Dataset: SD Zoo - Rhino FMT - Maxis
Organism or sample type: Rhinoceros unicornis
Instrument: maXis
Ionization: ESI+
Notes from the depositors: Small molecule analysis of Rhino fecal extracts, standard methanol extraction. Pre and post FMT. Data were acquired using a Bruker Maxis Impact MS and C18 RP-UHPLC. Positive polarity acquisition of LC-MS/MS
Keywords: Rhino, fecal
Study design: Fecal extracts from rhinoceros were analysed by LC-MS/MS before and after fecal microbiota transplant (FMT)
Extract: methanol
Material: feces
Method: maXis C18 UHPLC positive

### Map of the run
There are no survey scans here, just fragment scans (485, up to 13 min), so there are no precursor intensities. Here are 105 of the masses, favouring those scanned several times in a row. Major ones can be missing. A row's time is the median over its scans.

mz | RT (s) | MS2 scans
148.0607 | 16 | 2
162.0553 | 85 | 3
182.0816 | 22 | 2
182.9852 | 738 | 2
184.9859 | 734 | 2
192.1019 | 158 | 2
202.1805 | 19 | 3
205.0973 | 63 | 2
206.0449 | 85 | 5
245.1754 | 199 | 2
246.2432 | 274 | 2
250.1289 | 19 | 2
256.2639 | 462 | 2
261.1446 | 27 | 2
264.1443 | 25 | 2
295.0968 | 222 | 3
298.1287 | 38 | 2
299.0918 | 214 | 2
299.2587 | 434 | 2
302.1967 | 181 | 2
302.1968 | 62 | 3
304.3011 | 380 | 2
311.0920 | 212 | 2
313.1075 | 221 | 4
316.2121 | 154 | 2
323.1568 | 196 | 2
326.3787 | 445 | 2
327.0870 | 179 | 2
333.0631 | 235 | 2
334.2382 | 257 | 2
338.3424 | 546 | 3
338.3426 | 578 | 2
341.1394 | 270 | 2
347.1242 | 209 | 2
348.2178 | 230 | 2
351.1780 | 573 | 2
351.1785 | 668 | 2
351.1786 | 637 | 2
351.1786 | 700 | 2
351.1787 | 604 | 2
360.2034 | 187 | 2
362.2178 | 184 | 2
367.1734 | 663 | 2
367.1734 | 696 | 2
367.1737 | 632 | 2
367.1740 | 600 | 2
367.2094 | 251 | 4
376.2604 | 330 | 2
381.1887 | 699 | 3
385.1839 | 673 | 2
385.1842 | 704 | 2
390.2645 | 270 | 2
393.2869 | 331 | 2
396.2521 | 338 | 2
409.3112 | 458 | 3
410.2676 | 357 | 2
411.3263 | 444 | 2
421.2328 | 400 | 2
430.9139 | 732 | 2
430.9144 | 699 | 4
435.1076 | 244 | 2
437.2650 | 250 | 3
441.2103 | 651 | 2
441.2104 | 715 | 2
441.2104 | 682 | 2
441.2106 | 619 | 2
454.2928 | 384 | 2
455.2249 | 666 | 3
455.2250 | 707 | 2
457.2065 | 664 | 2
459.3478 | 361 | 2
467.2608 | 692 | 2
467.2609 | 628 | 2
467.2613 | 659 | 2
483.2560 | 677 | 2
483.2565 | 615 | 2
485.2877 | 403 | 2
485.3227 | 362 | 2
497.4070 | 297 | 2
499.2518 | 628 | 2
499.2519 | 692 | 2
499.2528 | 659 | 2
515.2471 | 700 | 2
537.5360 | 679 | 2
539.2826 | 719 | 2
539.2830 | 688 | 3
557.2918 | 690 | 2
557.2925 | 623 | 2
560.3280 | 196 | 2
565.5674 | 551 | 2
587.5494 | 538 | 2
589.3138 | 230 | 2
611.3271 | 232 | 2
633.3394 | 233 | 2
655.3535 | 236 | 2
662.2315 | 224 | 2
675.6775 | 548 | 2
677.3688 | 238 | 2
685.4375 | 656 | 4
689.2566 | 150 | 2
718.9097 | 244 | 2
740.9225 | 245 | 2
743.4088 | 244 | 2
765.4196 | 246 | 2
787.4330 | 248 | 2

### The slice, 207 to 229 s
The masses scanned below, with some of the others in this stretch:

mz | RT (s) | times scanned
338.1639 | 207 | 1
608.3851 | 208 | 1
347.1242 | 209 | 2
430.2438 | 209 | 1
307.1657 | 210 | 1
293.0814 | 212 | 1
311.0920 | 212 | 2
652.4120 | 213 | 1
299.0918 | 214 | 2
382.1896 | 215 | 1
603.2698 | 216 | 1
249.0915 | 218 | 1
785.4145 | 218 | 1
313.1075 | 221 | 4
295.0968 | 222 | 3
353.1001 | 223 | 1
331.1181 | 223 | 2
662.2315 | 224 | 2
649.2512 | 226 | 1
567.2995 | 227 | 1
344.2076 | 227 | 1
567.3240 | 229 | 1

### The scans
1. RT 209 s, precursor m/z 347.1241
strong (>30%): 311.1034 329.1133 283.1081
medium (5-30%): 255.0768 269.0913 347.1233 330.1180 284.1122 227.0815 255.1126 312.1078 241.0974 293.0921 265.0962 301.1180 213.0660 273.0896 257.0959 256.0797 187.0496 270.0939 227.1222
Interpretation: Likely formula C17H18N2O6 ([M+H]+, ion C17H19N2O6+). Estimated probability 0.86.
Assigned peaks:
- 187.0496 C10H7N2O2+
- 213.0660 C12H9N2O2+
- 227.0815 C13H11N2O2+
- 241.0974 C14H13N2O2+
- 255.0768 C14H11N2O3+ loss of C3H8O3
- 255.1126 C15H15N2O2+ loss of C2H4O4
- 265.0962 C16H13N2O2+
- 269.0913 C15H13N2O3+ loss of C2H6O3
- 273.0896 C14H13N2O4+ loss of C3H6O2
- 283.1081 C16H15N2O3+ loss of CH2O2 + H2O
- 293.0921 C17H13N2O3+ loss of 3 H2O
- 301.1180 C16H17N2O4+ loss of CH2O2
- 311.1034 C17H15N2O4+ loss of 2 H2O
- 329.1133 C17H17N2O5+ loss of H2O
- 347.1233 C17H19N2O6+ precursor
Structure candidates for C17H18N2O6 [M+H]+, most likely first:
- O=Cc1cc(CCC(=O)O)c(Cc2[nH]c(C=O)cc2CCC(=O)O)[nH]1 0.20
- not listed 0.80

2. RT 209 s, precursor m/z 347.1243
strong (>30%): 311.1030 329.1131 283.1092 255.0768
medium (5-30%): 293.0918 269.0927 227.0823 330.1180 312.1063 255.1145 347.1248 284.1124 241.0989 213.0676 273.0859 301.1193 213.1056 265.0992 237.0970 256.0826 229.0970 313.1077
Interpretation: Likely formula C17H18N2O6 ([M+H]+, ion C17H19N2O6+). Estimated probability 0.94.
Assigned peaks:
- 213.0676 C12H9N2O2+
- 227.0823 C13H11N2O2+
- 229.0970 C13H13N2O2+
- 241.0989 C14H13N2O2+
- 255.0768 C14H11N2O3+ loss of C3H8O3
- 255.1145 C15H15N2O2+ loss of C2H4O4
- 265.0992 C16H13N2O2+
- 269.0927 C15H13N2O3+ loss of C2H6O3
- 283.1092 C16H15N2O3+ loss of CH2O2 + H2O
- 293.0918 C17H13N2O3+ loss of 3 H2O
- 301.1193 C16H17N2O4+ loss of CH2O2
- 311.1030 C17H15N2O4+ loss of 2 H2O
- 329.1131 C17H17N2O5+ loss of H2O
- 347.1248 C17H19N2O6+ precursor

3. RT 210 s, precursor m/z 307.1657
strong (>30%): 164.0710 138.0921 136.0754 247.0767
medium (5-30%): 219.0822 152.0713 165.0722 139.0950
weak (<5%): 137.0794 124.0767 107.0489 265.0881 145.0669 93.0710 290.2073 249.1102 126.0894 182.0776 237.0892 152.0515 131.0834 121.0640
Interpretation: Composition C16H23N2O4+; not identified further. This scan alone may not settle the call. Estimated probability 0.97.
Assigned peaks:
- 124.0767 C7H10NO+
- 136.0754 C8H10NO+
- 138.0921 C8H12NO+
- 152.0713 C8H10NO2+
- 164.0710 C9H10NO2+

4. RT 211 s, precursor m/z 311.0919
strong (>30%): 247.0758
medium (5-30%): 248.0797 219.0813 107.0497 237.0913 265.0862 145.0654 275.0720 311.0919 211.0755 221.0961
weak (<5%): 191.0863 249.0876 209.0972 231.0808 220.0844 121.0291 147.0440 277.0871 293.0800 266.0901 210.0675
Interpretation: Likely formula C18H14O5 ([M+H]+, ion C18H15O5+). Estimated probability 0.88.
Assigned peaks:
- 107.0497 C7H7O+
- 145.0654 C10H9O+
- 191.0863 C15H11+
- 211.0755 C14H11O2+
- 219.0813 C16H11O+ loss of C2H4O4
- 221.0961 C16H13O+ loss of C2H2O4
- 237.0913 C16H13O2+ loss of C2H2O3
- 247.0758 C17H11O2+ loss of CH2O2 + H2O
- 265.0862 C17H13O3+ loss of CH2O2
- 275.0720 C18H11O3+ loss of 2 H2O
- 311.0919 C18H15O5+ precursor

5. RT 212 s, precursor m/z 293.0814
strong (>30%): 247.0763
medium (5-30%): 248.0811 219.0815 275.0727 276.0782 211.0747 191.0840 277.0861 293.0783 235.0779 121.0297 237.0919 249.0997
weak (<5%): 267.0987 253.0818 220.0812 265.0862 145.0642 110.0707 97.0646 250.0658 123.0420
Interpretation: Comes out with scan 4, and together they fit one molecule, C18H14O5, as [M+H]+ there and [M+H-H2O]+ here. So this ion is probably C18H13O4+.
Assigned peaks:
- 121.0297 C7H5O2+
- 211.0747 C14H11O2+ loss of C4H2O2
- 219.0815 C16H11O+ loss of C2H2O3
- 237.0919 C16H13O2+ loss of C2O2
- 247.0763 C17H11O2+ loss of CH2O2
- 265.0862 C17H13O3+ loss of CO
- 275.0727 C18H11O3+ loss of H2O
- 293.0783 C18H13O4+ precursor
Structure candidates for C18H12O4 [M+H]+, most likely first:
- 2,3-bis(4-hydroxyphenyl)cyclohexa-2,5-diene-1,4-dione, O=C1C=CC(=O)C(c2ccc(O)cc2)=C1c1ccc(O)cc1 0.06
- 4,5,9-trihydroxy-2-methylbenzo[b]fluoren-10-one, Cc1cc(O)c2c(c1)C=C1C(=O)c3c(O)cccc3C(O)=C12 0.04
- not listed 0.90

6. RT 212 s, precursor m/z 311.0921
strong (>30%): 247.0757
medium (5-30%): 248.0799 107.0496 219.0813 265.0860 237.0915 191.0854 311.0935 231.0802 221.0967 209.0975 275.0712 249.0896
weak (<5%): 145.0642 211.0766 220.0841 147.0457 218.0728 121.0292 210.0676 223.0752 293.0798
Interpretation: Likely formula C18H14O5 ([M+H]+, ion C18H15O5+). Estimated probability 0.88.
Assigned peaks:
- 107.0496 C7H7O+
- 145.0642 C10H9O+
- 191.0854 C15H11+
- 209.0975 C15H13O+
- 211.0766 C14H11O2+
- 219.0813 C16H11O+ loss of C2H4O4
- 221.0967 C16H13O+ loss of C2H2O4
- 231.0802 C17H11O+ loss of CH4O4
- 237.0915 C16H13O2+ loss of C2H2O3
- 247.0757 C17H11O2+ loss of CH2O2 + H2O
- 265.0860 C17H13O3+ loss of CH2O2
- 275.0712 C18H11O3+ loss of 2 H2O
- 311.0935 C18H15O5+ precursor

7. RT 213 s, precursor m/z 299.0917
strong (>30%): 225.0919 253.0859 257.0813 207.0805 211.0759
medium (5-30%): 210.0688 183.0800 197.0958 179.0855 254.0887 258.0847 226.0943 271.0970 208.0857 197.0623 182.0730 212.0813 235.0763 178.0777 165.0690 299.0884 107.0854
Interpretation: Composition C17H15O5+; not identified further. Possibly formed in the source. Estimated probability 1.00.
Assigned peaks:
- 179.0855 C14H11+
- 183.0800 C13H11O+
- 197.0958 C14H13O+
- 207.0805 C15H11O+ loss of C2H4O4
- 210.0688 C14H10O2+•
- 211.0759 C14H11O2+ loss of C3H4O3
- 225.0919 C15H13O2+ loss of C2H2O3
- 235.0763 C16H11O2+ loss of CH2O2 + H2O
- 253.0859 C16H13O3+ loss of CH2O2
- 257.0813 C15H13O4+ loss of C2H2O
- 271.0970 C16H15O4+ loss of CO

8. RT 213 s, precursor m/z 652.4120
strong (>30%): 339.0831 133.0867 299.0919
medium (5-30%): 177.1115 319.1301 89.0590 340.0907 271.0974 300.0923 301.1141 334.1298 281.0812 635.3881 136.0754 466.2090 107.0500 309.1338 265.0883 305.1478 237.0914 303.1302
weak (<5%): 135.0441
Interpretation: Best ion formula, uncertain: C28H62NO15+. Estimated probability 0.75.
Assigned peaks:
- 89.0590 C4H9O2+
- 107.0500 C7H7O+
- 133.0867 C6H13O3+
- 135.0441 C8H7O2+
- 177.1115 C8H17O4+
- 237.0914 C16H13O2+
- 265.0883 C17H13O3+
- 271.0974 C16H15O4+
- 281.0812 C17H13O4+
- 299.0919 C17H15O5+
- 301.1141 C10H21O10+
- 303.1302 C10H23O10+
- 309.1338 C16H21O6+
- 334.1298 C17H20NO6+
- 340.0907 C11H18NO11+
- 635.3881 C28H59O15+ loss of NH3

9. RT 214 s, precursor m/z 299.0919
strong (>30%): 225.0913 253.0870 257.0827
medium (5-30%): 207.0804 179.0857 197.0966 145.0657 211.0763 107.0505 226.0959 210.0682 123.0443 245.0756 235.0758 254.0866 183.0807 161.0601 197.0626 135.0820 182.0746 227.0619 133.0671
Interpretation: Composition C17H15O5+; not identified further. Estimated probability 1.00.
Assigned peaks:
- 107.0505 C7H7O+
- 135.0820 C9H11O+
- 145.0657 C10H9O+
- 161.0601 C10H9O2+
- 179.0857 C14H11+
- 183.0807 C13H11O+
- 197.0966 C14H13O+
- 207.0804 C15H11O+ loss of C2H4O4
- 210.0682 C14H10O2+•
- 211.0763 C14H11O2+ loss of C3H4O3
- 225.0913 C15H13O2+ loss of C2H2O3
- 235.0758 C16H11O2+ loss of CH2O2 + H2O
- 253.0870 C16H13O3+ loss of CH2O2
- 257.0827 C15H13O4+ loss of C2H2O

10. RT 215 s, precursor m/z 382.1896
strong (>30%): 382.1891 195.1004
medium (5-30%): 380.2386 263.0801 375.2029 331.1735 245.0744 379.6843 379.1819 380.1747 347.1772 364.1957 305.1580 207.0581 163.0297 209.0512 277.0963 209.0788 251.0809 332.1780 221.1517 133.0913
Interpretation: No confident formula. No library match.

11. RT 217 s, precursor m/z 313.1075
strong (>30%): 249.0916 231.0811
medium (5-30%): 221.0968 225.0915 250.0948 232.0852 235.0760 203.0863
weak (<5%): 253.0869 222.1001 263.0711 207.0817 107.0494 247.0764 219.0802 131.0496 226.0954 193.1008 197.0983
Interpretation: Likely formula C18H16O5 ([M+H]+, ion C18H17O5+). Estimated probability 0.97.
Assigned peaks:
- 203.0863 C16H11+
- 207.0817 C15H11O+
- 221.0968 C16H13O+ loss of C2H4O4
- 225.0915 C15H13O2+ loss of C3H4O3
- 231.0811 C17H11O+
- 235.0760 C16H11O2+ loss of C2H6O3
- 249.0916 C17H13O2+ loss of CH2O2 + H2O
- 253.0869 C16H13O3+ loss of C2H4O2
- 263.0711 C17H11O3+

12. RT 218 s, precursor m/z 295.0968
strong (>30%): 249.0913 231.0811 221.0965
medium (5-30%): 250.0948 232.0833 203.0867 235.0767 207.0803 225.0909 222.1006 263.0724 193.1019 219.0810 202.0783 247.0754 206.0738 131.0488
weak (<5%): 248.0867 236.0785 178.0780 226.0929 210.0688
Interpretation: Elutes with scan 11, and together they fit one molecule, C18H16O5, as [M+H]+ there and [M+H-H2O]+ here. The ion is then C18H15O4+.
Assigned peaks:
- 131.0488 C9H7O+
- 193.1019 C15H13+
- 203.0867 C16H11+ loss of C2H4O4
- 207.0803 C15H11O+ loss of C3H4O3
- 219.0810 C16H11O+ loss of C2H4O3
- 221.0965 C16H13O+ loss of C2H2O3
- 225.0909 C15H13O2+ loss of C3H2O2
- 231.0811 C17H11O+ loss of CH2O2 + H2O
- 235.0767 C16H11O2+ loss of C2H4O2
- 247.0754 C17H11O2+ loss of CH4O2
- 249.0913 C17H13O2+ loss of CH2O2
- 263.0724 C17H11O3+ loss of CH4O

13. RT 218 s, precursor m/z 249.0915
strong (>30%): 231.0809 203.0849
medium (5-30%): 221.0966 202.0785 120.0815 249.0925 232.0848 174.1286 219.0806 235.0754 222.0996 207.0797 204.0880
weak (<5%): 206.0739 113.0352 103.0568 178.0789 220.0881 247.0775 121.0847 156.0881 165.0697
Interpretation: Precursor ion composition C17H13O2+; no structure assigned.
Assigned peaks:
- 202.0785 C16H10+•
- 203.0849 C16H11+ loss of CH2O2
- 207.0797 C15H11O+ loss of C2H2O
- 219.0806 C16H11O+ loss of CH2O
- 221.0966 C16H13O+ loss of CO
- 231.0809 C17H11O+ loss of H2O
- 235.0754 C16H11O2+ loss of CH2
- 249.0925 C17H13O2+ precursor

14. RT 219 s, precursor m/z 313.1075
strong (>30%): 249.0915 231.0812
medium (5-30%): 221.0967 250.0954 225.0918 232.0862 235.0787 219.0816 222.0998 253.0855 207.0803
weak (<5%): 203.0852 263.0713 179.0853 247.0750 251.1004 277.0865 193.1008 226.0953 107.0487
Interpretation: Likely formula C18H16O5 ([M+H]+, ion C18H17O5+). Estimated probability 0.97.
Assigned peaks:
- 179.0853 C14H11+
- 203.0852 C16H11+
- 207.0803 C15H11O+
- 219.0816 C16H11O+ loss of C2H6O4
- 221.0967 C16H13O+ loss of C2H4O4
- 225.0918 C15H13O2+ loss of C3H4O3
- 231.0812 C17H11O+
- 249.0915 C17H13O2+ loss of CH2O2 + H2O
- 253.0855 C16H13O3+ loss of C2H4O2
- 263.0713 C17H11O3+

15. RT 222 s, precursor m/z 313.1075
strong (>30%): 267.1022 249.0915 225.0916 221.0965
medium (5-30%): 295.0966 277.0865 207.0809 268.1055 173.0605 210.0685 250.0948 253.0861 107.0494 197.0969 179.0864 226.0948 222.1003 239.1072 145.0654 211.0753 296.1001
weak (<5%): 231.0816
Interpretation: Composition C18H17O5+; not identified further. Estimated probability 1.00.
Assigned peaks:
- 107.0494 C7H7O+
- 145.0654 C10H9O+
- 173.0605 C11H9O2+
- 179.0864 C14H11+
- 197.0969 C14H13O+
- 207.0809 C15H11O+
- 210.0685 C14H10O2+•
- 211.0753 C14H11O2+
- 221.0965 C16H13O+ loss of C2H4O4
- 225.0916 C15H13O2+ loss of C3H4O3
- 231.0816 C17H11O+
- 239.1072 C16H15O2+ loss of C2H2O3
- 249.0915 C17H13O2+ loss of CH2O2 + H2O
- 253.0861 C16H13O3+ loss of C2H4O2
- 267.1022 C17H15O3+ loss of CH2O2
- 277.0865 C18H13O3+ loss of 2 H2O
- 295.0966 C18H15O4+ loss of H2O

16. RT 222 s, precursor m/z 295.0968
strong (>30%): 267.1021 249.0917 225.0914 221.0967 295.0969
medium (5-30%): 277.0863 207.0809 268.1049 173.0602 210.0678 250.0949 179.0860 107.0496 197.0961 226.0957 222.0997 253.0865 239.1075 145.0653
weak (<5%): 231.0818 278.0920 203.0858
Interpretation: Elutes with scan 11, and the two masses fit one molecule, C18H16O5, as [M+H]+ there and [M+H-H2O]+ here. So this ion is probably C18H15O4+.
Assigned peaks:
- 107.0496 C7H7O+
- 145.0653 C10H9O+
- 173.0602 C11H9O2+
- 179.0860 C14H11+
- 197.0961 C14H13O+ loss of C4H2O3
- 207.0809 C15H11O+ loss of C3H4O3
- 210.0678 C14H10O2+•
- 221.0967 C16H13O+ loss of C2H2O3
- 225.0914 C15H13O2+ loss of C3H2O2
- 231.0818 C17H11O+ loss of CH2O2 + H2O
- 239.1075 C16H15O2+ loss of C2O2
- 249.0917 C17H13O2+ loss of CH2O2
- 253.0865 C16H13O3+ loss of C2H2O
- 267.1021 C17H15O3+ loss of CO
- 277.0863 C18H13O3+ loss of H2O
- 295.0969 C18H15O4+ precursor

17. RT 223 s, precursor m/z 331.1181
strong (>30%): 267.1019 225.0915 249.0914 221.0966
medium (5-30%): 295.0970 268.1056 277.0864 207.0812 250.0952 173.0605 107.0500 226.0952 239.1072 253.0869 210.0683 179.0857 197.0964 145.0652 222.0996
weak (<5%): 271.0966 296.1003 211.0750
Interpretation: Likely formula C18H18O6 ([M+H]+, ion C18H19O6+). Estimated probability 1.00.
Assigned peaks:
- 107.0500 C7H7O+
- 145.0652 C10H9O+
- 173.0605 C11H9O2+
- 179.0857 C14H11+
- 197.0964 C14H13O+
- 207.0812 C15H11O+
- 221.0966 C16H13O+
- 225.0915 C15H13O2+
- 239.1072 C16H15O2+ loss of C2H4O4
- 249.0914 C17H13O2+
- 253.0869 C16H13O3+ loss of C2H6O3
- 267.1019 C17H15O3+ loss of CH2O2 + H2O
- 271.0966 C16H15O4+ loss of C2H4O2
- 277.0864 C18H13O3+ loss of 3 H2O
- 295.0970 C18H15O4+ loss of 2 H2O

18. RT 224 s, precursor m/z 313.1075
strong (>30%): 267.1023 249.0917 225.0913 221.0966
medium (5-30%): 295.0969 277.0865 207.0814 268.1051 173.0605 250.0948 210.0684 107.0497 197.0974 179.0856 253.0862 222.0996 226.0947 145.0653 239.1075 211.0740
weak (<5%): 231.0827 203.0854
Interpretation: Comes out with scan 17, and the two masses fit one molecule, C18H18O6, as [M+H]+ there and [M+H-H2O]+ here. The ion is then C18H17O5+.
Assigned peaks:
- 107.0497 C7H7O+
- 145.0653 C10H9O+
- 173.0605 C11H9O2+
- 179.0856 C14H11+
- 197.0974 C14H13O+
- 203.0854 C16H11+
- 207.0814 C15H11O+
- 210.0684 C14H10O2+•
- 221.0966 C16H13O+ loss of C2H4O4
- 225.0913 C15H13O2+ loss of C3H4O3
- 231.0827 C17H11O+
- 239.1075 C16H15O2+ loss of C2H2O3
- 249.0917 C17H13O2+ loss of CH2O2 + H2O
- 253.0862 C16H13O3+ loss of C2H4O2
- 267.1023 C17H15O3+ loss of CH2O2
- 277.0865 C18H13O3+ loss of 2 H2O
- 295.0969 C18H15O4+ loss of H2O

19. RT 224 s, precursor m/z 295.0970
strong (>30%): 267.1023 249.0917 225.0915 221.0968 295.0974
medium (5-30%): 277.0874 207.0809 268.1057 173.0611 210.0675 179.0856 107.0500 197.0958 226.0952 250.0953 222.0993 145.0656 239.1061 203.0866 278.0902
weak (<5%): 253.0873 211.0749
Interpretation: Elutes with scan 11, and together they fit one molecule, C18H16O5, as [M+H]+ there and [M+H-H2O]+ here. That would make the ion C18H15O4+.
Assigned peaks:
- 107.0500 C7H7O+
- 145.0656 C10H9O+
- 173.0611 C11H9O2+
- 179.0856 C14H11+
- 197.0958 C14H13O+ loss of C4H2O3
- 203.0866 C16H11+ loss of C2H4O4
- 207.0809 C15H11O+ loss of C3H4O3
- 210.0675 C14H10O2+•
- 211.0749 C14H11O2+ loss of C4H4O2
- 221.0968 C16H13O+ loss of C2H2O3
- 225.0915 C15H13O2+ loss of C3H2O2
- 239.1061 C16H15O2+ loss of C2O2
- 249.0917 C17H13O2+ loss of CH2O2
- 253.0873 C16H13O3+ loss of C2H2O
- 267.1023 C17H15O3+ loss of CO
- 277.0874 C18H13O3+ loss of H2O
- 295.0974 C18H15O4+ precursor

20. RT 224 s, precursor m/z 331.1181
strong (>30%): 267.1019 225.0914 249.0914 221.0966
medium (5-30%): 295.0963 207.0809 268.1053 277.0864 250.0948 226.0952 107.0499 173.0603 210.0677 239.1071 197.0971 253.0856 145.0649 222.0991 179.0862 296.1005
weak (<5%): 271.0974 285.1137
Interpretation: Likely formula C18H18O6 ([M+H]+, ion C18H19O6+). Estimated probability 1.00.
Assigned peaks:
- 107.0499 C7H7O+
- 145.0649 C10H9O+
- 173.0603 C11H9O2+
- 179.0862 C14H11+
- 197.0971 C14H13O+
- 207.0809 C15H11O+
- 221.0966 C16H13O+
- 225.0914 C15H13O2+
- 239.1071 C16H15O2+ loss of C2H4O4
- 249.0914 C17H13O2+
- 253.0856 C16H13O3+ loss of C2H6O3
- 267.1019 C17H15O3+ loss of CH2O2 + H2O
- 277.0864 C18H13O3+ loss of 3 H2O
- 295.0963 C18H15O4+ loss of 2 H2O

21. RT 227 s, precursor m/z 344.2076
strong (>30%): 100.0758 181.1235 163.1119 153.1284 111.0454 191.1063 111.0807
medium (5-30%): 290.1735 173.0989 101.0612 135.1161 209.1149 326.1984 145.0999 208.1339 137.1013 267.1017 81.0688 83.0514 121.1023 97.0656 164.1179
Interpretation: Composition C17H30NO6+; not identified further. Estimated probability 0.97.
Assigned peaks:
- 97.0656 C6H9O+
- 100.0758 C5H10NO+
- 111.0454 C6H7O2+
- 111.0807 C7H11O+
- 121.1023 C9H13+
- 153.1284 C10H17O+
- 163.1119 C11H15O+
- 181.1235 C11H17O2+
- 208.1339 C12H18NO2+
- 326.1984 C17H28NO5+ loss of H2O

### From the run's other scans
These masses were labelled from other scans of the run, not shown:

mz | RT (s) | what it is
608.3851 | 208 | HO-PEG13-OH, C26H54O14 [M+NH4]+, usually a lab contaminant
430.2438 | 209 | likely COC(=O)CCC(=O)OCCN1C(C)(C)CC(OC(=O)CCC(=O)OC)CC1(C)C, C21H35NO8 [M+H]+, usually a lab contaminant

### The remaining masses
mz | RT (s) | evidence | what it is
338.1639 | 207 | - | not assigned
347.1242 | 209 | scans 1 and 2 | probably C17H18N2O6 [M+H]+
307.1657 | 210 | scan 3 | probably C16H23N2O4+
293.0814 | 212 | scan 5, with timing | probably [M+H-H2O]+ of the molecule that gives 311.0920 (C18H14O5)
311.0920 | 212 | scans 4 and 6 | probably C18H14O5 [M+H]+
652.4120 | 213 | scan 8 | tentatively C28H62NO15+
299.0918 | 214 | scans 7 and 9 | C17H15O5+
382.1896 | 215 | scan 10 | not assigned
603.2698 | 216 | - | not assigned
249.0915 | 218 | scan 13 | C17H13O2+
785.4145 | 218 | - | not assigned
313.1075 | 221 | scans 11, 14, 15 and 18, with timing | probably [M+H-H2O]+ of the molecule that gives 331.1181 (C18H18O6)
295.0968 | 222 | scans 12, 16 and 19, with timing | probably [M+H-2H2O]+ of the molecule that gives 331.1181 (C18H18O6)
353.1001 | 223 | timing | probably [M+Na]+ of the molecule that gives 331.1181 (C18H18O6)
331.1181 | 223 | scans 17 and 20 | probably C18H18O6 [M+H]+
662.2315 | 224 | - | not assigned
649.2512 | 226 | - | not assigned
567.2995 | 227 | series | probably a PEG-type polymer or detergent, in a series 44.026 Da apart in neutral mass
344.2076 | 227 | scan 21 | C17H30NO6+
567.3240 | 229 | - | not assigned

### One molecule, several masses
- At 212 s, 2 masses probably come from one molecule, C18H14O5: 311.0920 [M+H]+ and 293.0814 [M+H-H2O]+.
- At 223 s, 4 masses probably come from one molecule, C18H18O6: 331.1181 [M+H]+, 353.1001 [M+Na]+, 313.1075 [M+H-H2O]+ and 295.0968 [M+H-2H2O]+.